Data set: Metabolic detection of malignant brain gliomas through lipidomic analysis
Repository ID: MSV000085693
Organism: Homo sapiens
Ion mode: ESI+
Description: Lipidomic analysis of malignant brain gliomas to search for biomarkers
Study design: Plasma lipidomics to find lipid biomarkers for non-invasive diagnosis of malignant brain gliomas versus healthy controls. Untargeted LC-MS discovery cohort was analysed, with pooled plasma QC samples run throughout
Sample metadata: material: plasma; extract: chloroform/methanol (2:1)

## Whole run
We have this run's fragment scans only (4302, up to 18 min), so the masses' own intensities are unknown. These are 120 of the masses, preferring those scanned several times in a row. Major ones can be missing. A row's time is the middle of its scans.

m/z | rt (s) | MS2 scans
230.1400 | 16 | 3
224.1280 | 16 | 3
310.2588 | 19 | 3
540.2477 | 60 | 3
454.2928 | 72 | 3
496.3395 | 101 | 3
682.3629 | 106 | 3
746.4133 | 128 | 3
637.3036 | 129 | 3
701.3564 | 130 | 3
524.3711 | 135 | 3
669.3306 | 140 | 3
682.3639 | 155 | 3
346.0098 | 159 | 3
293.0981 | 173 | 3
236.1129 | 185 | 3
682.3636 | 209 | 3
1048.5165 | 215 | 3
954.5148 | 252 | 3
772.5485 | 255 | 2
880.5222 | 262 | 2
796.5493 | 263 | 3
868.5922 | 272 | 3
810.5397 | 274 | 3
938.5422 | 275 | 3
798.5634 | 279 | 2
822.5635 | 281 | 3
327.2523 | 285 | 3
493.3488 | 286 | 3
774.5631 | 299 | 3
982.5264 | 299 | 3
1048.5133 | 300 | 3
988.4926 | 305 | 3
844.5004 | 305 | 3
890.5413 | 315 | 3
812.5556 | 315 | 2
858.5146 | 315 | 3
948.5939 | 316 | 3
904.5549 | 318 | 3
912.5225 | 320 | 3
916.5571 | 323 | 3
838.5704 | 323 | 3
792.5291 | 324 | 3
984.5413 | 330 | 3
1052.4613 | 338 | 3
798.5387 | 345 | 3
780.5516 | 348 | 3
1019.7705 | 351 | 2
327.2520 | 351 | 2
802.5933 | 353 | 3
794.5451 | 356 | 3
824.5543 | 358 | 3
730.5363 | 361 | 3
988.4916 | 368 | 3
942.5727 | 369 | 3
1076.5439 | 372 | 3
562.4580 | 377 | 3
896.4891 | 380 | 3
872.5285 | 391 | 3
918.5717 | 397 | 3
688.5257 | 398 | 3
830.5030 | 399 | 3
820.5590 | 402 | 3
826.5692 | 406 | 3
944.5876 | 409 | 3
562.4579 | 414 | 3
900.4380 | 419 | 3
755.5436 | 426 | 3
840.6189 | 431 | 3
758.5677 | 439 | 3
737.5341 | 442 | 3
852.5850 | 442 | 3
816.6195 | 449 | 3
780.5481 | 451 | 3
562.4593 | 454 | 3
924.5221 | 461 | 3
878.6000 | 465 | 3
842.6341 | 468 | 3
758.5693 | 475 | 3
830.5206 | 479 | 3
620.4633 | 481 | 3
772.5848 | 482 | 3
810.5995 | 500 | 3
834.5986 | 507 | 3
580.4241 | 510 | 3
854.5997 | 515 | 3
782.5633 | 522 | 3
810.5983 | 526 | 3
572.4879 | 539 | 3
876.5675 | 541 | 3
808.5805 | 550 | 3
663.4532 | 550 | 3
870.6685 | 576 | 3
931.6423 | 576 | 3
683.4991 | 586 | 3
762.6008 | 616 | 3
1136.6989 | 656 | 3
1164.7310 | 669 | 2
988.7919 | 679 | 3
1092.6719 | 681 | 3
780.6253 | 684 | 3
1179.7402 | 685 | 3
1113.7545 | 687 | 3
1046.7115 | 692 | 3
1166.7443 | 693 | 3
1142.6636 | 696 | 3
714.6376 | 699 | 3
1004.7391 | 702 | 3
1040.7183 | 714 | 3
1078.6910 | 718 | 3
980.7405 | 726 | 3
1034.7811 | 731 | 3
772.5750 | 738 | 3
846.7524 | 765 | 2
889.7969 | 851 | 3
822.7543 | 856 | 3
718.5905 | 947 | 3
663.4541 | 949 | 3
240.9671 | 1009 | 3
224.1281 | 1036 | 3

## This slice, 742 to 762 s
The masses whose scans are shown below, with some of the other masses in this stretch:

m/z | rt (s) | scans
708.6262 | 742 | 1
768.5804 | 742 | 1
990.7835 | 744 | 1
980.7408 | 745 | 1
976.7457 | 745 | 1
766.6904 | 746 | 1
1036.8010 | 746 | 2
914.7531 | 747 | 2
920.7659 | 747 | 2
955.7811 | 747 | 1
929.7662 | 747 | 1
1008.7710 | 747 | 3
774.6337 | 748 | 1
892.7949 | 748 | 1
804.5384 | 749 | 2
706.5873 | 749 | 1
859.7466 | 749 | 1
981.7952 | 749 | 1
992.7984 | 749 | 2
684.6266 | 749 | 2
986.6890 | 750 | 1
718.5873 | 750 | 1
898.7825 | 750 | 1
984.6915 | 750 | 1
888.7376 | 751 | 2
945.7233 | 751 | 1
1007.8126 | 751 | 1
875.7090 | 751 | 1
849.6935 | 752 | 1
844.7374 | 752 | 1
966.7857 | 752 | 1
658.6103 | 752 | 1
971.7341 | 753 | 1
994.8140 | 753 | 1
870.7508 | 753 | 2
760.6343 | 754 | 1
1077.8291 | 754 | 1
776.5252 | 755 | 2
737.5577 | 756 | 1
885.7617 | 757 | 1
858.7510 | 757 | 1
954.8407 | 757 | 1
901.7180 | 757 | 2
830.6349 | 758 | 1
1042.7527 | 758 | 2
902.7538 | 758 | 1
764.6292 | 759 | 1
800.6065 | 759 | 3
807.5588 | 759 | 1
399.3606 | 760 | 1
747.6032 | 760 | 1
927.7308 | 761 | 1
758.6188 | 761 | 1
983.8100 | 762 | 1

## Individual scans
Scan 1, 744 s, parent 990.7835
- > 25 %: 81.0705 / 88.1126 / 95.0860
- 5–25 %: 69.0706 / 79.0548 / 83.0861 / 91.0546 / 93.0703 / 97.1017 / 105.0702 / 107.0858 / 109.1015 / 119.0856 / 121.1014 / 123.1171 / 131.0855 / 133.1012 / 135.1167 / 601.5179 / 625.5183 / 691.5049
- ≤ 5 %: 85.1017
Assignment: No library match. No confident formula. Fragments with one fitting formula: 135.1167 C10H15+, 133.1012 C10H13+, 131.0855 C10H11+, 123.1171 C9H15+, 121.1014 C9H13+, 119.0856 C9H11+, 109.1015 C8H13+, 107.0858 C8H11+, 105.0702 C8H9+, 97.1017 C7H13+, 95.0860 C7H11+, 93.0703 C7H9+, 91.0546 C7H7+, 88.1126 C5H14N+, 83.0861 C6H11+, 81.0705 C6H9+, 79.0548 C6H7+, 69.0706 C5H9+.

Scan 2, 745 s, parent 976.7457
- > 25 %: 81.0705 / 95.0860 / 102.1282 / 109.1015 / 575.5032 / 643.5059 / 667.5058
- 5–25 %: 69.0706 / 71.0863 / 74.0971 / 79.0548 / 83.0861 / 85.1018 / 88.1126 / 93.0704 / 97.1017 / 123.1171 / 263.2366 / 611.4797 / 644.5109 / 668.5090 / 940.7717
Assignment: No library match. No confident formula. Neutral losses: HCl to 940.7717. Fragments with one fitting formula: 123.1171 C9H15+, 109.1015 C8H13+, 102.1282 C6H16N+, 97.1017 C7H13+, 95.0860 C7H11+, 93.0704 C7H9+, 88.1126 C5H14N+, 85.1018 C6H13+, 83.0861 C6H11+, 81.0705 C6H9+, 79.0548 C6H7+, 74.0971 C4H12N+, 71.0863 C5H11+, 69.0706 C5H9+.

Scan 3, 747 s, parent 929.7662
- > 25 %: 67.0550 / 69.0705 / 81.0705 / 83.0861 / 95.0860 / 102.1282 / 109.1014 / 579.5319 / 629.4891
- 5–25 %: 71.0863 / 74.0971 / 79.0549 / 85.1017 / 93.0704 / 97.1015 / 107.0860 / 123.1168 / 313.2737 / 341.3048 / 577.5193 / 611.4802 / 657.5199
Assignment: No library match. No confident formula. Fragments with one fitting formula: 123.1168 C9H15+, 109.1014 C8H13+, 107.0860 C8H11+, 102.1282 C6H16N+, 97.1015 C7H13+, 95.0860 C7H11+, 93.0704 C7H9+, 85.1017 C6H13+, 83.0861 C6H11+, 81.0705 C6H9+, 79.0549 C6H7+, 74.0971 C4H12N+, 71.0863 C5H11+, 69.0705 C5H9+, 67.0550 C5H7+.

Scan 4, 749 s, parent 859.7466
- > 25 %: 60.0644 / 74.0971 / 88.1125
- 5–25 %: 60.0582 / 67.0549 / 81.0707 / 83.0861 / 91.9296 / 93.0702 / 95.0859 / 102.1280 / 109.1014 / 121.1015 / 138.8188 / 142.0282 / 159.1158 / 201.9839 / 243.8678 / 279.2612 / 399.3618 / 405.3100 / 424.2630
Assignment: Best ion formula, uncertain: C53H99N2O6+. Another ion of the same compound would help confirm this. (p = 0.73).
Peak formulas, by exact mass: 67.0549 C5H7+; 74.0971 C4H12N+; 81.0707 C6H9+; 83.0861 C6H11+; 88.1125 C5H14N+; 93.0702 C7H9+; 95.0859 C7H11+; 102.1280 C6H16N+; 109.1014 C8H13+; 121.1015 C9H13+

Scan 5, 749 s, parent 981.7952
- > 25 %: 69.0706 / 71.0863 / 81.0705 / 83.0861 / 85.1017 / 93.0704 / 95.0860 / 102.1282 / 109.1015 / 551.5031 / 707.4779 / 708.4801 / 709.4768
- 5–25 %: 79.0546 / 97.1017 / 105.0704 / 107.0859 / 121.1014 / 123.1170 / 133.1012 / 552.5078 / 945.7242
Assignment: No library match. No confident formula. Fragments with one fitting formula: 133.1012 C10H13+, 123.1170 C9H15+, 121.1014 C9H13+, 109.1015 C8H13+, 107.0859 C8H11+, 105.0704 C8H9+, 102.1282 C6H16N+, 97.1017 C7H13+, 95.0860 C7H11+, 93.0704 C7H9+, 85.1017 C6H13+, 83.0861 C6H11+, 81.0705 C6H9+, 79.0546 C6H7+, 71.0863 C5H11+, 69.0706 C5H9+.

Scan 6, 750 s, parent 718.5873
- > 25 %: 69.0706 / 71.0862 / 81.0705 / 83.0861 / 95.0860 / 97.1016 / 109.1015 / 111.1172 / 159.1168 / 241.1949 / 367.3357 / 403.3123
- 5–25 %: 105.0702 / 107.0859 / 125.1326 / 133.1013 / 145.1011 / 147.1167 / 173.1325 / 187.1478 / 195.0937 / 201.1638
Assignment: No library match. Candidate ion formulas, none certain: C44H81NO4P+, score 0.15. Fragments with one fitting formula: 159.1168 C12H15+, 147.1167 C11H15+, 145.1011 C11H13+, 133.1013 C10H13+, 125.1326 C9H17+, 111.1172 C8H15+, 109.1015 C8H13+, 107.0859 C8H11+, 105.0702 C8H9+, 97.1016 C7H13+, 95.0860 C7H11+, 83.0861 C6H11+, 81.0705 C6H9+, 71.0862 C5H11+, 69.0706 C5H9+.

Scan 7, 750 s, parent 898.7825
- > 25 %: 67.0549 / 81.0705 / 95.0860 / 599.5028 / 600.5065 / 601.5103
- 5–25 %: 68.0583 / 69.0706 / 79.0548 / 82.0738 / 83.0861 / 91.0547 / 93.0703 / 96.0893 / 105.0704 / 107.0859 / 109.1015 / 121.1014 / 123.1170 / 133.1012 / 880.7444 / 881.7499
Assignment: Best ion formula, uncertain: C55H105NNaO6+. Another ion of the same compound would help confirm this. (p = 0.77).
Peak formulas, by exact mass: 67.0549 C5H7+; 69.0706 C5H9+; 79.0548 C6H7+; 81.0705 C6H9+; 83.0861 C6H11+; 91.0547 C7H7+; 93.0703 C7H9+; 95.0860 C7H11+; 105.0704 C8H9+; 107.0859 C8H11+; 109.1015 C8H13+; 121.1014 C9H13+; 123.1170 C9H15+; 133.1012 C10H13+; 599.5028 C37H68NaO4+

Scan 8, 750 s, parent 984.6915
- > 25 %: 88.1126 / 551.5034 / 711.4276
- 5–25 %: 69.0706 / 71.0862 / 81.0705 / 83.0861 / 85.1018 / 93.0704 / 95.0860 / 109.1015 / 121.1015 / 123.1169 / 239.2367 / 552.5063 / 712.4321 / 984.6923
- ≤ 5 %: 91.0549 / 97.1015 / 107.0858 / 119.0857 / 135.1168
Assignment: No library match. No confident formula. Fragments with one fitting formula: 123.1169 C9H15+, 121.1015 C9H13+, 109.1015 C8H13+, 95.0860 C7H11+, 93.0704 C7H9+, 88.1126 C5H14N+, 85.1018 C6H13+, 83.0861 C6H11+, 81.0705 C6H9+, 71.0862 C5H11+, 69.0706 C5H9+.

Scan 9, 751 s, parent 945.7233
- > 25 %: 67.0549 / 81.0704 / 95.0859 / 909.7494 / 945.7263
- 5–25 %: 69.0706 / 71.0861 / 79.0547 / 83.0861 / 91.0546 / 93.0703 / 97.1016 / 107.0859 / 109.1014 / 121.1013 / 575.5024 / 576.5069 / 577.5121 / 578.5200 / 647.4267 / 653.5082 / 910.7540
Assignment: Best ion formula, uncertain: C59H102KO6+. Another ion of the same compound would help confirm this. (p = 0.65).
Peak formulas, by exact mass: 67.0549 C5H7+; 69.0706 C5H9+; 71.0861 C5H11+; 79.0547 C6H7+; 81.0704 C6H9+; 83.0861 C6H11+; 91.0546 C7H7+; 93.0703 C7H9+; 95.0859 C7H11+; 97.1016 C7H13+; 107.0859 C8H11+; 109.1014 C8H13+; 121.1013 C9H13+; 575.5024 C37H67O4+; 576.5069 C39H69K+•; 577.5121 C39H70K+; 578.5200 C39H71K+•; 653.5082 C44H70KO+; 945.7263 C59H102KO6+ precursor

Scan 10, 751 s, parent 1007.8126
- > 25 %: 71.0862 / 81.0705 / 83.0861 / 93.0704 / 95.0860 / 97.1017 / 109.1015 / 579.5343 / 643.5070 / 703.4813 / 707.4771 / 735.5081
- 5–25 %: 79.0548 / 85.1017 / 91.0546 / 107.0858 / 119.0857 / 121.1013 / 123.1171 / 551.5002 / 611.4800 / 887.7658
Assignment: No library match. No confident formula. Fragments with one fitting formula: 123.1171 C9H15+, 121.1013 C9H13+, 119.0857 C9H11+, 109.1015 C8H13+, 107.0858 C8H11+, 97.1017 C7H13+, 95.0860 C7H11+, 93.0704 C7H9+, 91.0546 C7H7+, 85.1017 C6H13+, 83.0861 C6H11+, 81.0705 C6H9+, 79.0548 C6H7+, 71.0862 C5H11+. Commonly read as 91.0546 (benzyl or tropylium), though other structures fit.

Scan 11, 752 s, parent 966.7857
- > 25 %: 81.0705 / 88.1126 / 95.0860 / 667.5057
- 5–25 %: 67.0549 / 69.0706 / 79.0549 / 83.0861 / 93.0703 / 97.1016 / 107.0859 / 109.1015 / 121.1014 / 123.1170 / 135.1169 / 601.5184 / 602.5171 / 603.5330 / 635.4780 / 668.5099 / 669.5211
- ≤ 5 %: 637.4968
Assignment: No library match. No confident formula. Fragments with one fitting formula: 135.1169 C10H15+, 123.1170 C9H15+, 121.1014 C9H13+, 109.1015 C8H13+, 107.0859 C8H11+, 97.1016 C7H13+, 95.0860 C7H11+, 93.0703 C7H9+, 88.1126 C5H14N+, 83.0861 C6H11+, 81.0705 C6H9+, 79.0549 C6H7+, 69.0706 C5H9+, 67.0549 C5H7+.

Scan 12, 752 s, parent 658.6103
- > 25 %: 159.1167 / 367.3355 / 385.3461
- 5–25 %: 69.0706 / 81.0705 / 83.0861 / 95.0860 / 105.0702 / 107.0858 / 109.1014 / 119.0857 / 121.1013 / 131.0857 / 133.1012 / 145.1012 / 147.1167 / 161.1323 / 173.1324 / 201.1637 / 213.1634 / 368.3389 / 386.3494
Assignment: Composition C43H80NO3+; not identified further. (p = 0.98). Class: Steroids and steroid derivatives.
Peak formulas, by exact mass: 69.0706 C5H9+; 81.0705 C6H9+; 83.0861 C6H11+; 95.0860 C7H11+; 105.0702 C8H9+; 107.0858 C8H11+; 109.1014 C8H13+; 119.0857 C9H11+; 121.1013 C9H13+; 131.0857 C10H11+; 133.1012 C10H13+; 145.1012 C11H13+; 147.1167 C11H15+; 159.1167 C12H15+; 161.1323 C12H17+; 173.1324 C13H17+; 201.1637 C15H21+; 213.1634 C16H21+; 385.3461 C27H45O+

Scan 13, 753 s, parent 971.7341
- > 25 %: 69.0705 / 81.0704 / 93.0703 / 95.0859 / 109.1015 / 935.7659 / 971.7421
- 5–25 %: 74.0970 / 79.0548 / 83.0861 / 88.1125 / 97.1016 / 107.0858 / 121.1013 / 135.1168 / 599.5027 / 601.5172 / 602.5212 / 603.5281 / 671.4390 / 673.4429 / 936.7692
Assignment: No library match. No confident formula. Neutral losses: HCl to 935.7659. Fragments with one fitting formula: 135.1168 C10H15+, 121.1013 C9H13+, 109.1015 C8H13+, 107.0858 C8H11+, 97.1016 C7H13+, 95.0859 C7H11+, 93.0703 C7H9+, 88.1125 C5H14N+, 83.0861 C6H11+, 81.0704 C6H9+, 79.0548 C6H7+, 74.0970 C4H12N+, 69.0705 C5H9+.

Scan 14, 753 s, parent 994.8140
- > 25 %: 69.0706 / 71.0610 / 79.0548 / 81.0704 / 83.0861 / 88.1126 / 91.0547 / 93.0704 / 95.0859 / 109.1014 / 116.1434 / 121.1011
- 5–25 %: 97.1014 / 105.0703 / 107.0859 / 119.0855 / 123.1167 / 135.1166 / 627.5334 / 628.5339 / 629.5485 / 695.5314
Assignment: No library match. No confident formula. Fragments with one fitting formula: 123.1167 C9H15+, 121.1011 C9H13+, 119.0855 C9H11+, 116.1434 C7H18N+, 109.1014 C8H13+, 107.0859 C8H11+, 105.0703 C8H9+, 97.1014 C7H13+, 95.0859 C7H11+, 93.0704 C7H9+, 91.0547 C7H7+, 88.1126 C5H14N+, 83.0861 C6H11+, 81.0704 C6H9+, 79.0548 C6H7+, 71.0610 C3H7N2+, 69.0706 C5H9+. Commonly read as 91.0547 (benzyl or tropylium), though other structures fit.

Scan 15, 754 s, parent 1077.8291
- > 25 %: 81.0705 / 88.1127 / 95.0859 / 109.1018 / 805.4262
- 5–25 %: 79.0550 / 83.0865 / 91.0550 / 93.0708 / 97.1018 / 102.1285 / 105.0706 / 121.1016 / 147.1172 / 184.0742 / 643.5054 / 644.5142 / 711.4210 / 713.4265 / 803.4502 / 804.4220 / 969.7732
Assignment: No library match. No confident formula. Fragments with one fitting formula: 147.1172 C11H15+, 121.1016 C9H13+, 109.1018 C8H13+, 105.0706 C8H9+, 102.1285 C6H16N+, 97.1018 C7H13+, 95.0859 C7H11+, 93.0708 C7H9+, 91.0550 C7H7+, 88.1127 C5H14N+, 83.0865 C6H11+, 81.0705 C6H9+, 79.0550 C6H7+. Commonly read as 91.0550 (benzyl or tropylium), though other structures fit.

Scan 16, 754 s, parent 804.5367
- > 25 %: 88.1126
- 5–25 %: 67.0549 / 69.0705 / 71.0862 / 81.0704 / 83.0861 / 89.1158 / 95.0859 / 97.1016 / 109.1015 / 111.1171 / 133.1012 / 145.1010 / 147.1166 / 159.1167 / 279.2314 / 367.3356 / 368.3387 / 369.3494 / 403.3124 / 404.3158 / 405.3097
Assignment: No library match. No confident formula. Fragments with one fitting formula: 145.1010 C11H13+, 133.1012 C10H13+, 111.1171 C8H15+, 109.1015 C8H13+, 97.1016 C7H13+, 95.0859 C7H11+, 88.1126 C5H14N+, 83.0861 C6H11+, 81.0704 C6H9+, 71.0862 C5H11+, 69.0705 C5H9+, 67.0549 C5H7+.

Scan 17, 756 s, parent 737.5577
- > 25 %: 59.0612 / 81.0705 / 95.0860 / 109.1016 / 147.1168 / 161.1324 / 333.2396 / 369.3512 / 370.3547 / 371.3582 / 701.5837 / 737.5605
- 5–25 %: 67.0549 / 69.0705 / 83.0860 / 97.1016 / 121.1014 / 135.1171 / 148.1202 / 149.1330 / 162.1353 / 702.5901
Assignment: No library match. No confident formula. Neutral losses: HCl to 701.5837. Fragments with one fitting formula: 161.1324 C12H17+, 149.1330 C11H17+, 147.1168 C11H15+, 135.1171 C10H15+, 121.1014 C9H13+, 109.1016 C8H13+, 97.1016 C7H13+, 95.0860 C7H11+, 83.0860 C6H11+, 81.0705 C6H9+, 69.0705 C5H9+, 67.0549 C5H7+, 59.0612 C2H7N2+.

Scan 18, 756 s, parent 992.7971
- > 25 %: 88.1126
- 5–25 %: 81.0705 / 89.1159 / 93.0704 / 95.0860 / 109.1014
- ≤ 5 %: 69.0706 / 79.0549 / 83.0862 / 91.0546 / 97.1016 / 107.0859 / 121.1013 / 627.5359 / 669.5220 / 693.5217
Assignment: Best ion formula, uncertain: C61H111KNO6+. Another ion of the same compound would help confirm this. (p = 0.54).
Peak formulas, by exact mass: 79.0549 C6H7+; 81.0705 C6H9+; 83.0862 C6H11+; 88.1126 C5H14N+; 93.0704 C7H9+; 95.0860 C7H11+; 109.1014 C8H13+

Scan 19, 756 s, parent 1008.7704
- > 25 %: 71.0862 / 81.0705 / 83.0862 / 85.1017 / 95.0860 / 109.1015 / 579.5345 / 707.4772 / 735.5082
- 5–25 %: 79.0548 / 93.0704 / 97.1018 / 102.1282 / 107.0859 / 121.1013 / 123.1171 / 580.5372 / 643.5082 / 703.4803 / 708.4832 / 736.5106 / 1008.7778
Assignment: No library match. No confident formula. Fragments with one fitting formula: 123.1171 C9H15+, 121.1013 C9H13+, 109.1015 C8H13+, 107.0859 C8H11+, 102.1282 C6H16N+, 97.1018 C7H13+, 95.0860 C7H11+, 93.0704 C7H9+, 85.1017 C6H13+, 83.0862 C6H11+, 81.0705 C6H9+, 79.0548 C6H7+, 71.0862 C5H11+.

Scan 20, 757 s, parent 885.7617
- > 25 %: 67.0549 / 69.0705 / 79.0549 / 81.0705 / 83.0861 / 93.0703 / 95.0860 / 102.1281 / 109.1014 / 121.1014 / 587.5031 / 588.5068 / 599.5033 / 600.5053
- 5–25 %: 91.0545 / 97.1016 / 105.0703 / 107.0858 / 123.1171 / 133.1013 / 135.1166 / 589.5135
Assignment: Best ion formula, uncertain: C55H101N2O6+. Another ion of the same compound would help confirm this. (p = 0.71).
Peak formulas, by exact mass: 67.0549 C5H7+; 69.0705 C5H9+; 79.0549 C6H7+; 81.0705 C6H9+; 83.0861 C6H11+; 91.0545 C7H7+; 93.0703 C7H9+; 95.0860 C7H11+; 97.1016 C7H13+; 102.1281 C6H16N+; 105.0703 C8H9+; 107.0858 C8H11+; 109.1014 C8H13+; 121.1014 C9H13+; 123.1171 C9H15+; 133.1013 C10H13+; 135.1166 C10H15+; 589.5135 C33H69N2O6+

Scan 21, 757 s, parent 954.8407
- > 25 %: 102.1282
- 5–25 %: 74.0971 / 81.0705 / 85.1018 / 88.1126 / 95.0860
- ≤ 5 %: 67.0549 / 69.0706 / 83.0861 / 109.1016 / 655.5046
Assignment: Best ion formula, uncertain: C61H112NO6+. (p = 0.77).
Peak formulas, by exact mass: 67.0549 C5H7+; 81.0705 C6H9+; 85.1018 C6H13+; 95.0860 C7H11+

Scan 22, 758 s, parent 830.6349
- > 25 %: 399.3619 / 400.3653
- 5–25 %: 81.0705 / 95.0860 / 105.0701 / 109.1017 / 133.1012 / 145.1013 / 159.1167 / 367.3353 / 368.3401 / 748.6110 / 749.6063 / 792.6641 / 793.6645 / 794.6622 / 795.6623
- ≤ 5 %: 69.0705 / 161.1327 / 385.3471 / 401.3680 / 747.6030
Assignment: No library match. No confident formula. Neutral losses: HCl to 794.6622. Fragments with one fitting formula: 145.1013 C11H13+, 133.1012 C10H13+, 109.1017 C8H13+, 105.0701 C8H9+, 95.0860 C7H11+, 81.0705 C6H9+.

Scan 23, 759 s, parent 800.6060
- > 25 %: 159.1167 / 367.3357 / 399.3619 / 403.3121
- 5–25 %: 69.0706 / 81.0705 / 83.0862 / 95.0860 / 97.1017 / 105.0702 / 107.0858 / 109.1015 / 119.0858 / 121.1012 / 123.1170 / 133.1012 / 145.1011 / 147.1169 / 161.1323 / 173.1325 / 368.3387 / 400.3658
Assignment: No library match. No confident formula. Fragments with one fitting formula: 147.1169 C11H15+, 145.1011 C11H13+, 133.1012 C10H13+, 123.1170 C9H15+, 121.1012 C9H13+, 119.0858 C9H11+, 109.1015 C8H13+, 107.0858 C8H11+, 105.0702 C8H9+, 97.1017 C7H13+, 95.0860 C7H11+, 83.0862 C6H11+, 81.0705 C6H9+, 69.0706 C5H9+.

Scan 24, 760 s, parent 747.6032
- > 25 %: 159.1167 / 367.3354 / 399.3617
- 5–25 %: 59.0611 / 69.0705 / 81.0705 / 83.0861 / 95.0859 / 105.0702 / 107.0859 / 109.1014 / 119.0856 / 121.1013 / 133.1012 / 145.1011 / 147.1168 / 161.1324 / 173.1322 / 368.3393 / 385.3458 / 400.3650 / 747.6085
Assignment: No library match. Candidate ion formulas, none certain: C41H84N2O7P+, score 0.10. Fragments with one fitting formula: 147.1168 C11H15+, 145.1011 C11H13+, 133.1012 C10H13+, 121.1013 C9H13+, 119.0856 C9H11+, 109.1014 C8H13+, 107.0859 C8H11+, 105.0702 C8H9+, 95.0859 C7H11+, 83.0861 C6H11+, 81.0705 C6H9+, 69.0705 C5H9+, 59.0611 C2H7N2+.

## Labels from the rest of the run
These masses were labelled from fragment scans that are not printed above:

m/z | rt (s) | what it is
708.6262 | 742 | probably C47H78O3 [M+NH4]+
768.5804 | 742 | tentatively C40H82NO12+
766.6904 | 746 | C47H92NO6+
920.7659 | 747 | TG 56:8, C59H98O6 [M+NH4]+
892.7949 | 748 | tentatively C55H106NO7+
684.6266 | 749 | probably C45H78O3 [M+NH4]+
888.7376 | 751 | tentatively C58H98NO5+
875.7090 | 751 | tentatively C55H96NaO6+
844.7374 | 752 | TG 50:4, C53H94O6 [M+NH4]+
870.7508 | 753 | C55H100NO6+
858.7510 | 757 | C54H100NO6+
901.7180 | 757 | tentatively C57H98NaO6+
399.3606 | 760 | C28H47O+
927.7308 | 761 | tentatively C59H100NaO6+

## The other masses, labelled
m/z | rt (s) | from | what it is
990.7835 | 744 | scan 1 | unlabelled
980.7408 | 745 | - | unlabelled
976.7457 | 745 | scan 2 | unlabelled
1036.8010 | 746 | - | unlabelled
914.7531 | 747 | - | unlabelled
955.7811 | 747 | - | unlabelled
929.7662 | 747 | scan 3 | unlabelled
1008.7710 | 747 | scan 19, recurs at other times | unlabelled (perhaps background, or a peak's tail)
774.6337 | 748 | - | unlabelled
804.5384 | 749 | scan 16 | unlabelled
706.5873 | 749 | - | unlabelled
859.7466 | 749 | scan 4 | tentatively C53H99N2O6+
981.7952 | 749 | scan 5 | unlabelled
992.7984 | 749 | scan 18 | tentatively C61H111KNO6+
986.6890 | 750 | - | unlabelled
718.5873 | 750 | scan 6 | unlabelled
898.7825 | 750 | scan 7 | tentatively C55H105NNaO6+
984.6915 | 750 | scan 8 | unlabelled
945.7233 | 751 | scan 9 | tentatively C59H102KO6+
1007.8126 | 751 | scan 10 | unlabelled
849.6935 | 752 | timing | probably [M+Na]+ of the molecule that gives 844.7374 (TG 50:4)
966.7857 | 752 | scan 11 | unlabelled
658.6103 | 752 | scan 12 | C43H80NO3+
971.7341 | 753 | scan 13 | unlabelled
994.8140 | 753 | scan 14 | unlabelled
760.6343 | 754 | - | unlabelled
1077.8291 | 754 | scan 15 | unlabelled
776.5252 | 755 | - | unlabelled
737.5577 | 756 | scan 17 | unlabelled
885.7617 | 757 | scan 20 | tentatively C55H101N2O6+
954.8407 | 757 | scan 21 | tentatively C61H112NO6+
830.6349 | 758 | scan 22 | unlabelled
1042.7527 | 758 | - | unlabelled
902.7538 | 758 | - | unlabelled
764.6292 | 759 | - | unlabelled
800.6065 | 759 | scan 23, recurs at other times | unlabelled (perhaps background, or a peak's tail)
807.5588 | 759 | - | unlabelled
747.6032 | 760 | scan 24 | unlabelled
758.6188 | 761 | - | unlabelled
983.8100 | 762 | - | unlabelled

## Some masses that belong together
- At 752 s, 2 masses probably come from one molecule, TG 50:4 (C53H94O6): 844.7374 [M+NH4]+ and 849.6935 [M+Na]+.